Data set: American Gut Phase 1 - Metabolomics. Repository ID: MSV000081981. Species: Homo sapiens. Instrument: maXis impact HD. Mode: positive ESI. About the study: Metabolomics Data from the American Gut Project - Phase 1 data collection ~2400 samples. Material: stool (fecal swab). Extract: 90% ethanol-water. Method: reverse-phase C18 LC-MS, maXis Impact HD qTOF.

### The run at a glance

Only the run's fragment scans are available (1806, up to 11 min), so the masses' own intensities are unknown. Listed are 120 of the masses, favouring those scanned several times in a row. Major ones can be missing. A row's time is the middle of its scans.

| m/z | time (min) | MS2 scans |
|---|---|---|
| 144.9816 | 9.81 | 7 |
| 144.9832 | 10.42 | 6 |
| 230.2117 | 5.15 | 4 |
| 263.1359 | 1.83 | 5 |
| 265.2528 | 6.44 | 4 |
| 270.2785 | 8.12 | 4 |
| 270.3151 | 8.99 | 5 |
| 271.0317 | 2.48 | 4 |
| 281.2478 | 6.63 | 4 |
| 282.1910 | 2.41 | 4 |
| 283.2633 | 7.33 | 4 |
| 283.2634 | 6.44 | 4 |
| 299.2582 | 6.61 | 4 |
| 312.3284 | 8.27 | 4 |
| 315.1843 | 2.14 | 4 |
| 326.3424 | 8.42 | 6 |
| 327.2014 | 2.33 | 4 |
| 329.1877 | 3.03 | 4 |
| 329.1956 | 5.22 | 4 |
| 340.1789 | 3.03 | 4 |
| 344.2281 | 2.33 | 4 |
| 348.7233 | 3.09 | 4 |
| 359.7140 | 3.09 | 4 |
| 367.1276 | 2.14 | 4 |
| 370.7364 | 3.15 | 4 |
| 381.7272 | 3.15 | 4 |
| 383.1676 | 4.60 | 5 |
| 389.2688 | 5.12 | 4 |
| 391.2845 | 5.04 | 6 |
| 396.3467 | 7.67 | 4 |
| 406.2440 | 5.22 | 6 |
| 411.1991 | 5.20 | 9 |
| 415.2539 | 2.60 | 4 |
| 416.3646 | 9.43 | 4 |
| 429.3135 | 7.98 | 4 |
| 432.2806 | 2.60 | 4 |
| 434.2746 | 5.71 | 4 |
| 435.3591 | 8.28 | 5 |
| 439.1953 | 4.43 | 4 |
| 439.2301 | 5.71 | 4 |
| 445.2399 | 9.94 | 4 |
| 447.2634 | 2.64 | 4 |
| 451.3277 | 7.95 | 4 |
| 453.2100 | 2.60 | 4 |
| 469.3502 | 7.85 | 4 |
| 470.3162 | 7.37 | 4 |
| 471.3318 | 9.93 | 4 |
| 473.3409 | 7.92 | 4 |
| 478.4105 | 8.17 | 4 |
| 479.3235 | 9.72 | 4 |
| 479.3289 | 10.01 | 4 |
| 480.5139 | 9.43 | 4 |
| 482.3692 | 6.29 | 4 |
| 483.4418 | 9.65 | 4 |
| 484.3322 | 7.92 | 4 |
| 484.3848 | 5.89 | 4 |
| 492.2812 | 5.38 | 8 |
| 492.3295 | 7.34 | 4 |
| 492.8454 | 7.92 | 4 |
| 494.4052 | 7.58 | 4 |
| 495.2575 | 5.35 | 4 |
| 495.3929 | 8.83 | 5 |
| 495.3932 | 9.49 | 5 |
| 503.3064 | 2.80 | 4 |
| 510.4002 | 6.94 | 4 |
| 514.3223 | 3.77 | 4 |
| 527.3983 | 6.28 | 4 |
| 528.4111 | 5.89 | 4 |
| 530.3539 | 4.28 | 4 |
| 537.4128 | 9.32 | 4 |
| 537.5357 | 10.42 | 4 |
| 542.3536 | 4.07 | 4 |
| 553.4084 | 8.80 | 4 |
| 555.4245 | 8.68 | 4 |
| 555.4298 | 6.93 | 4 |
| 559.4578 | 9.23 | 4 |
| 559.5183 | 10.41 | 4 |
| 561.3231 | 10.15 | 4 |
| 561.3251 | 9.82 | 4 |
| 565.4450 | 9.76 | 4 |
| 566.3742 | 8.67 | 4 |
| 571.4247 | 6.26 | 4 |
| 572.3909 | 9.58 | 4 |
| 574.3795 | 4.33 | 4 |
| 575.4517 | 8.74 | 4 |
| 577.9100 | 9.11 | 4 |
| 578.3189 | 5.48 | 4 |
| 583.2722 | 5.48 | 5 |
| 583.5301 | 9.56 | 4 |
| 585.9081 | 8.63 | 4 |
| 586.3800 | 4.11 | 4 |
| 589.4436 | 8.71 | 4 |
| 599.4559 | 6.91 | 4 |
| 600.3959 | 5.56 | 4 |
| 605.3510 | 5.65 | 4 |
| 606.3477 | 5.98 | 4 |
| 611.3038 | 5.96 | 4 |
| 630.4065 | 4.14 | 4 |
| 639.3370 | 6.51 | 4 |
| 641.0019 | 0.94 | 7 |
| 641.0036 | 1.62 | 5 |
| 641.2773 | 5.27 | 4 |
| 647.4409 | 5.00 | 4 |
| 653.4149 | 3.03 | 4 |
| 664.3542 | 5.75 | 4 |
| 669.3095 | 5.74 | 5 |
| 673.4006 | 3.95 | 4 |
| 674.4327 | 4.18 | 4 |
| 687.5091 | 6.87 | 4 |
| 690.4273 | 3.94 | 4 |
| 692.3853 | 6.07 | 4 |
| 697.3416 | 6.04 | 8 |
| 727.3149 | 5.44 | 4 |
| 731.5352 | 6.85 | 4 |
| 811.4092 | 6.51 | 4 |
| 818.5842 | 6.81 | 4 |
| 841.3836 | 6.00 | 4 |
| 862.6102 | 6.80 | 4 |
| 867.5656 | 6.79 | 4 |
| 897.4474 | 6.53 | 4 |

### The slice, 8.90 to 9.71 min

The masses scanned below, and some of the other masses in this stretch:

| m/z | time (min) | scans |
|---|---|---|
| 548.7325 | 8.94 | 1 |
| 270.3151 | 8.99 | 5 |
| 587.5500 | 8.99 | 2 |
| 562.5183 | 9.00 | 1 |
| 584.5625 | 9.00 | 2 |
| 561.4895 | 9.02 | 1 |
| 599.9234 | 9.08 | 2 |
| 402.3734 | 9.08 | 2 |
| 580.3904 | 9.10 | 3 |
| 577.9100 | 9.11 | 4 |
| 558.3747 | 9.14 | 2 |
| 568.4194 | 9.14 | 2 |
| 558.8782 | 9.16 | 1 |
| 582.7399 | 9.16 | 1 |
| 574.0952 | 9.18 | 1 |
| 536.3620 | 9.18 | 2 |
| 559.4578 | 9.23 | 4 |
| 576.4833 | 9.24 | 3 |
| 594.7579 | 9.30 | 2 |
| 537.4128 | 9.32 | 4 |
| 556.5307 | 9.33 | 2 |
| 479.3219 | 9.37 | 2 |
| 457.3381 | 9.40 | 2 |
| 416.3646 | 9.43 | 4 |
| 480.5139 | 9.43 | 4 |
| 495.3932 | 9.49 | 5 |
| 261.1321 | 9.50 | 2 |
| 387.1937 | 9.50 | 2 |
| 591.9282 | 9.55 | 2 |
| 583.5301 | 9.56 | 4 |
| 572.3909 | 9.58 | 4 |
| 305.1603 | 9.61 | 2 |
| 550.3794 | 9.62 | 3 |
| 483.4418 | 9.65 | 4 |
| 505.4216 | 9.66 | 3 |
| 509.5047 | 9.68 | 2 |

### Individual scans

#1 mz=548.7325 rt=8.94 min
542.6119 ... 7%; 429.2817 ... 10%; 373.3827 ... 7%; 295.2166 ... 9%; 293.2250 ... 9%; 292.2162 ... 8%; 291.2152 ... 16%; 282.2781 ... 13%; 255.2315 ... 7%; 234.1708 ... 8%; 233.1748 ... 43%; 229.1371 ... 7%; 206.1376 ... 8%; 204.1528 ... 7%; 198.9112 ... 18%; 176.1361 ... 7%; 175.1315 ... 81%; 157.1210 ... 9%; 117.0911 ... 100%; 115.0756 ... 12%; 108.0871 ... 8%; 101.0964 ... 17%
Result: Small ions: 117.0911 C6H13O2+, 115.0756 C6H11O2+, 101.0964 C6H13O+. Formula: undetermined. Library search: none.

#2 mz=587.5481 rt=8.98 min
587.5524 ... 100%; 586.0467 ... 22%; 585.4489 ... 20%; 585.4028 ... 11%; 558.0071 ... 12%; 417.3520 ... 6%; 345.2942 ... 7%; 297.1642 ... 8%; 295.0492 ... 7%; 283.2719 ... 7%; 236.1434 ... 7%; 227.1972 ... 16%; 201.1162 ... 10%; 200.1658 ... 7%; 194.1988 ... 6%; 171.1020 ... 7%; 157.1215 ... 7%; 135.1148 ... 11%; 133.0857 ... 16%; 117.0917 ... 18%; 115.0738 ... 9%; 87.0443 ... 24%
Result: Small ions: 171.1020 C9H15O3+, 117.0917 C6H13O2+, 87.0443 C4H7O2+. Formula: undetermined. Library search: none.

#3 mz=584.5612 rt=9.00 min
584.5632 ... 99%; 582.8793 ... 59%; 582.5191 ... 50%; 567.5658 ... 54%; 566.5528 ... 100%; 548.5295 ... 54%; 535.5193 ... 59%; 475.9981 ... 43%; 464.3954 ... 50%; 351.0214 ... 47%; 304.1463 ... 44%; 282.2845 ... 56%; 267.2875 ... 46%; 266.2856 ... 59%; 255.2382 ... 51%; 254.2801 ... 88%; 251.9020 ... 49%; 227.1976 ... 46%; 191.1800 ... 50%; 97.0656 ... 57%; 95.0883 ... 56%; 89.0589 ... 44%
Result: Ion formula probably C36H74NO4+. Much of the strong signal is not assigned to this ion.

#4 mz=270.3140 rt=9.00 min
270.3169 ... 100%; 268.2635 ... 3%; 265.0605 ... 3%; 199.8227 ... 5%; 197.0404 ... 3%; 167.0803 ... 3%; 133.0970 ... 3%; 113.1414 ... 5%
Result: Ion formula probably C18H40N+. This scan alone may not settle the call.

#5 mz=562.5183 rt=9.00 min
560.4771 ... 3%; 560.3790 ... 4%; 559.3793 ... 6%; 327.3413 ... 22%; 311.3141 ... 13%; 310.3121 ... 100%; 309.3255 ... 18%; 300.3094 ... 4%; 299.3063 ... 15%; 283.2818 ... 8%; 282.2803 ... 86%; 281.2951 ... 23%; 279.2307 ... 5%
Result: The ion is C36H68NO3+. This scan alone may not settle the call.

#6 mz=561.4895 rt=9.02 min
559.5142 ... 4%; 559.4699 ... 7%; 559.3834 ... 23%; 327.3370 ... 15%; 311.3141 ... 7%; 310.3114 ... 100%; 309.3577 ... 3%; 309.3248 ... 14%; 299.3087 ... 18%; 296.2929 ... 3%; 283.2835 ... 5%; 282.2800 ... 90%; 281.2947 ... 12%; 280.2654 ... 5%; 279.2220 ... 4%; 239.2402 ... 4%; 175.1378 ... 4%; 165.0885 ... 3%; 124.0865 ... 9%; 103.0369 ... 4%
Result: Ion formula probably C36H65O4+. This scan alone may not settle the call. Much of the strong signal is not assigned to this ion.

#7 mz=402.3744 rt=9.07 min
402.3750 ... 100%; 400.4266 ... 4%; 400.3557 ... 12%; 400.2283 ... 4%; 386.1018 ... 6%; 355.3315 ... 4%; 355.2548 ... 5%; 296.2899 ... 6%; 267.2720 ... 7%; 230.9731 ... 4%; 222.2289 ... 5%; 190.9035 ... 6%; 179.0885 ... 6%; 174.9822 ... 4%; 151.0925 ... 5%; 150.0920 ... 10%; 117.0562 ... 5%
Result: Ion formula probably C27H48NO+. This scan alone may not settle the call.

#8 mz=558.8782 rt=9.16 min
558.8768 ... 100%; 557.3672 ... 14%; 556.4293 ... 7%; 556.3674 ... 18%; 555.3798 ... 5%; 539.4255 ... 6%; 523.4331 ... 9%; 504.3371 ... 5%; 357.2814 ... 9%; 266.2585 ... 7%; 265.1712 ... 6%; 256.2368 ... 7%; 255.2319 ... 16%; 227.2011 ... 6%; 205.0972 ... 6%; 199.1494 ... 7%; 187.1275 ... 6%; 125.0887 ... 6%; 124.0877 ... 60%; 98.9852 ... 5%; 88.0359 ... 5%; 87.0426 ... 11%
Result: Formula: undetermined. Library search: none.

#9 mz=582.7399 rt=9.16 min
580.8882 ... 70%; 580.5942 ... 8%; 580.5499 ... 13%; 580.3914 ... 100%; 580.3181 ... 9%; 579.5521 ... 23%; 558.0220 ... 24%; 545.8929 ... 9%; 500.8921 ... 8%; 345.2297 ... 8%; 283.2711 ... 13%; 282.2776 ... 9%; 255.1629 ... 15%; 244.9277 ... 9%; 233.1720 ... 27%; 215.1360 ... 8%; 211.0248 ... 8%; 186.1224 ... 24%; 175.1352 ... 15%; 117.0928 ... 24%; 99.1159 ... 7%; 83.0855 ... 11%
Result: Small ions: 99.1159 C7H15+, 83.0855 C6H11+. Formula: undetermined. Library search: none.

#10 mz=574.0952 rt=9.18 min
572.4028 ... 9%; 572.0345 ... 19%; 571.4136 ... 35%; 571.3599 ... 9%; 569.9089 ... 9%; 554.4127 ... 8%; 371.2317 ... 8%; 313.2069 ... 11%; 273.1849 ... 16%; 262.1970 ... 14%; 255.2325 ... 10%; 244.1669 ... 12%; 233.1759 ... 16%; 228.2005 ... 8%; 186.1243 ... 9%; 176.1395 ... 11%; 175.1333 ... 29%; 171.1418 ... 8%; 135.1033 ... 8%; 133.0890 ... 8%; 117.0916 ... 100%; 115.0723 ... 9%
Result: Small ions: 117.0916 C6H13O2+. Formula: undetermined. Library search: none.

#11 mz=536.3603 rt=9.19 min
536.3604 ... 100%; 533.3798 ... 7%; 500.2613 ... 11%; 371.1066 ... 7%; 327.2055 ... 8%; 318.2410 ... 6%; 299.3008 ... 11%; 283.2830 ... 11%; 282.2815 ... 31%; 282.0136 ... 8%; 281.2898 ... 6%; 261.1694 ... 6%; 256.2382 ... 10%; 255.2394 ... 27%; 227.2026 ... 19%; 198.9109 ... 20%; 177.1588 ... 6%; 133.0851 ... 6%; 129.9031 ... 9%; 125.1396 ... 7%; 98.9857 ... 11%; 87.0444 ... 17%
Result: Ion formula probably C30H50NO7+. This spectrum alone may not be enough to confirm it.

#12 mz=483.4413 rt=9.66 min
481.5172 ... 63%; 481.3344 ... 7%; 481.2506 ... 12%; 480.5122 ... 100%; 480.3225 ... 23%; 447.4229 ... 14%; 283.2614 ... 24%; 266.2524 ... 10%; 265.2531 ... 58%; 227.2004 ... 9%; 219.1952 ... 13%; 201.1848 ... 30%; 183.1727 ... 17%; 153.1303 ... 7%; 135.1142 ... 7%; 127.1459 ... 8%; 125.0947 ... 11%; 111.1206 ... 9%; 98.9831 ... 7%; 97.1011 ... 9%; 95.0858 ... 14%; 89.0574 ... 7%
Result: Ion C30H59O4+, likely [M+H]+ of C30H58O4; structure open. Much of the strong signal is not assigned to this ion.

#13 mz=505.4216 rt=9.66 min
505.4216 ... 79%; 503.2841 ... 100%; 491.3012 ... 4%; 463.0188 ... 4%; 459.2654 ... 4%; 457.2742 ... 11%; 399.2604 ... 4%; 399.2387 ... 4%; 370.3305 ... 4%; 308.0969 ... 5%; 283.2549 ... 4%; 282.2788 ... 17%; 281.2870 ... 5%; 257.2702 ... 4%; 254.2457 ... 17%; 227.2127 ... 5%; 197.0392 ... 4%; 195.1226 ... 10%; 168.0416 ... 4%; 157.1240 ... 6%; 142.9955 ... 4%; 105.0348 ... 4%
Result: Appears at about the same time as scan 12, and the two masses fit one molecule, C30H58O4, as [M+H]+ there and [M+Na]+ here. So this ion is probably C30H58NaO4+.

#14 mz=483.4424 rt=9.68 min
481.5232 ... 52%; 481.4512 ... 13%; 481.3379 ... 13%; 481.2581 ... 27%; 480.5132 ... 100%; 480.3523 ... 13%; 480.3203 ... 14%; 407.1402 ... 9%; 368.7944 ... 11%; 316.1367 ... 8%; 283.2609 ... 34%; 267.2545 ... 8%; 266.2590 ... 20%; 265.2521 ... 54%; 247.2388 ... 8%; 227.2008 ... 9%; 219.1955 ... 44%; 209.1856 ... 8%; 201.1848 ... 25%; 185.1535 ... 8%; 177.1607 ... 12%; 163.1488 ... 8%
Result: The ion is C30H59O4+. This scan alone may not settle the call. Much of the strong signal is not assigned to this ion.

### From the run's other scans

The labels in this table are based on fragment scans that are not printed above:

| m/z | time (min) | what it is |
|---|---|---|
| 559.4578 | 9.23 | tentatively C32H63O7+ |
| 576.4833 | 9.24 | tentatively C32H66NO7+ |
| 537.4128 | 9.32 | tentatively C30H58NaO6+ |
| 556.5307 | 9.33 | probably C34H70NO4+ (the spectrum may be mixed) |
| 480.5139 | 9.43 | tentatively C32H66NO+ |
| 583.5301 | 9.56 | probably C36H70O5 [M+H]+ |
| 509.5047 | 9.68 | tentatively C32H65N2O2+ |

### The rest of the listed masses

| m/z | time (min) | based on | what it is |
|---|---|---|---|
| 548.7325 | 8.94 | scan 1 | not assigned |
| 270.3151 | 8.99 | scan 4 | tentatively C18H40N+ |
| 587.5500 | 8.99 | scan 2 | not assigned |
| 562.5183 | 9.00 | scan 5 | probably C36H68NO3+ |
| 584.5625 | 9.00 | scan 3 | tentatively C36H74NO4+ (the spectrum may be mixed) |
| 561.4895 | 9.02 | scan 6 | tentatively C36H65O4+ (the spectrum may be mixed) |
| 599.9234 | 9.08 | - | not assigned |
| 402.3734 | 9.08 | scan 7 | tentatively C27H48NO+ |
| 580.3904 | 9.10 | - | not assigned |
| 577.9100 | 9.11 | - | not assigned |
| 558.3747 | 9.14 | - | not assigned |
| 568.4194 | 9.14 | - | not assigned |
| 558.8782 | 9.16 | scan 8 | not assigned |
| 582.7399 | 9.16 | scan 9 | not assigned |
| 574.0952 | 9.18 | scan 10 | not assigned |
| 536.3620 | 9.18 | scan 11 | tentatively C30H50NO7+ |
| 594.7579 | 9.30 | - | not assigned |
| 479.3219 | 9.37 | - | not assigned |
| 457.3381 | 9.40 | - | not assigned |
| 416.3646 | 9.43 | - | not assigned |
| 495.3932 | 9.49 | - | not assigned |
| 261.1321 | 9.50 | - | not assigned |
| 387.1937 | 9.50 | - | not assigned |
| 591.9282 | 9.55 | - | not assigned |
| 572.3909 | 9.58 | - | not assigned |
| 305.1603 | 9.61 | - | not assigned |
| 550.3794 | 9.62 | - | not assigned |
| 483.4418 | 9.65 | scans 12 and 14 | probably C30H58O4 [M+H]+ (the spectrum may be mixed) |
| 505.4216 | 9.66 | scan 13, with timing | probably [M+Na]+ of the molecule that gives 483.4418 (C30H58O4) |

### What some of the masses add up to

- At 9.65 min, 2 masses probably come from one molecule, C30H58O4: 483.4418 [M+H]+ and 505.4216 [M+Na]+.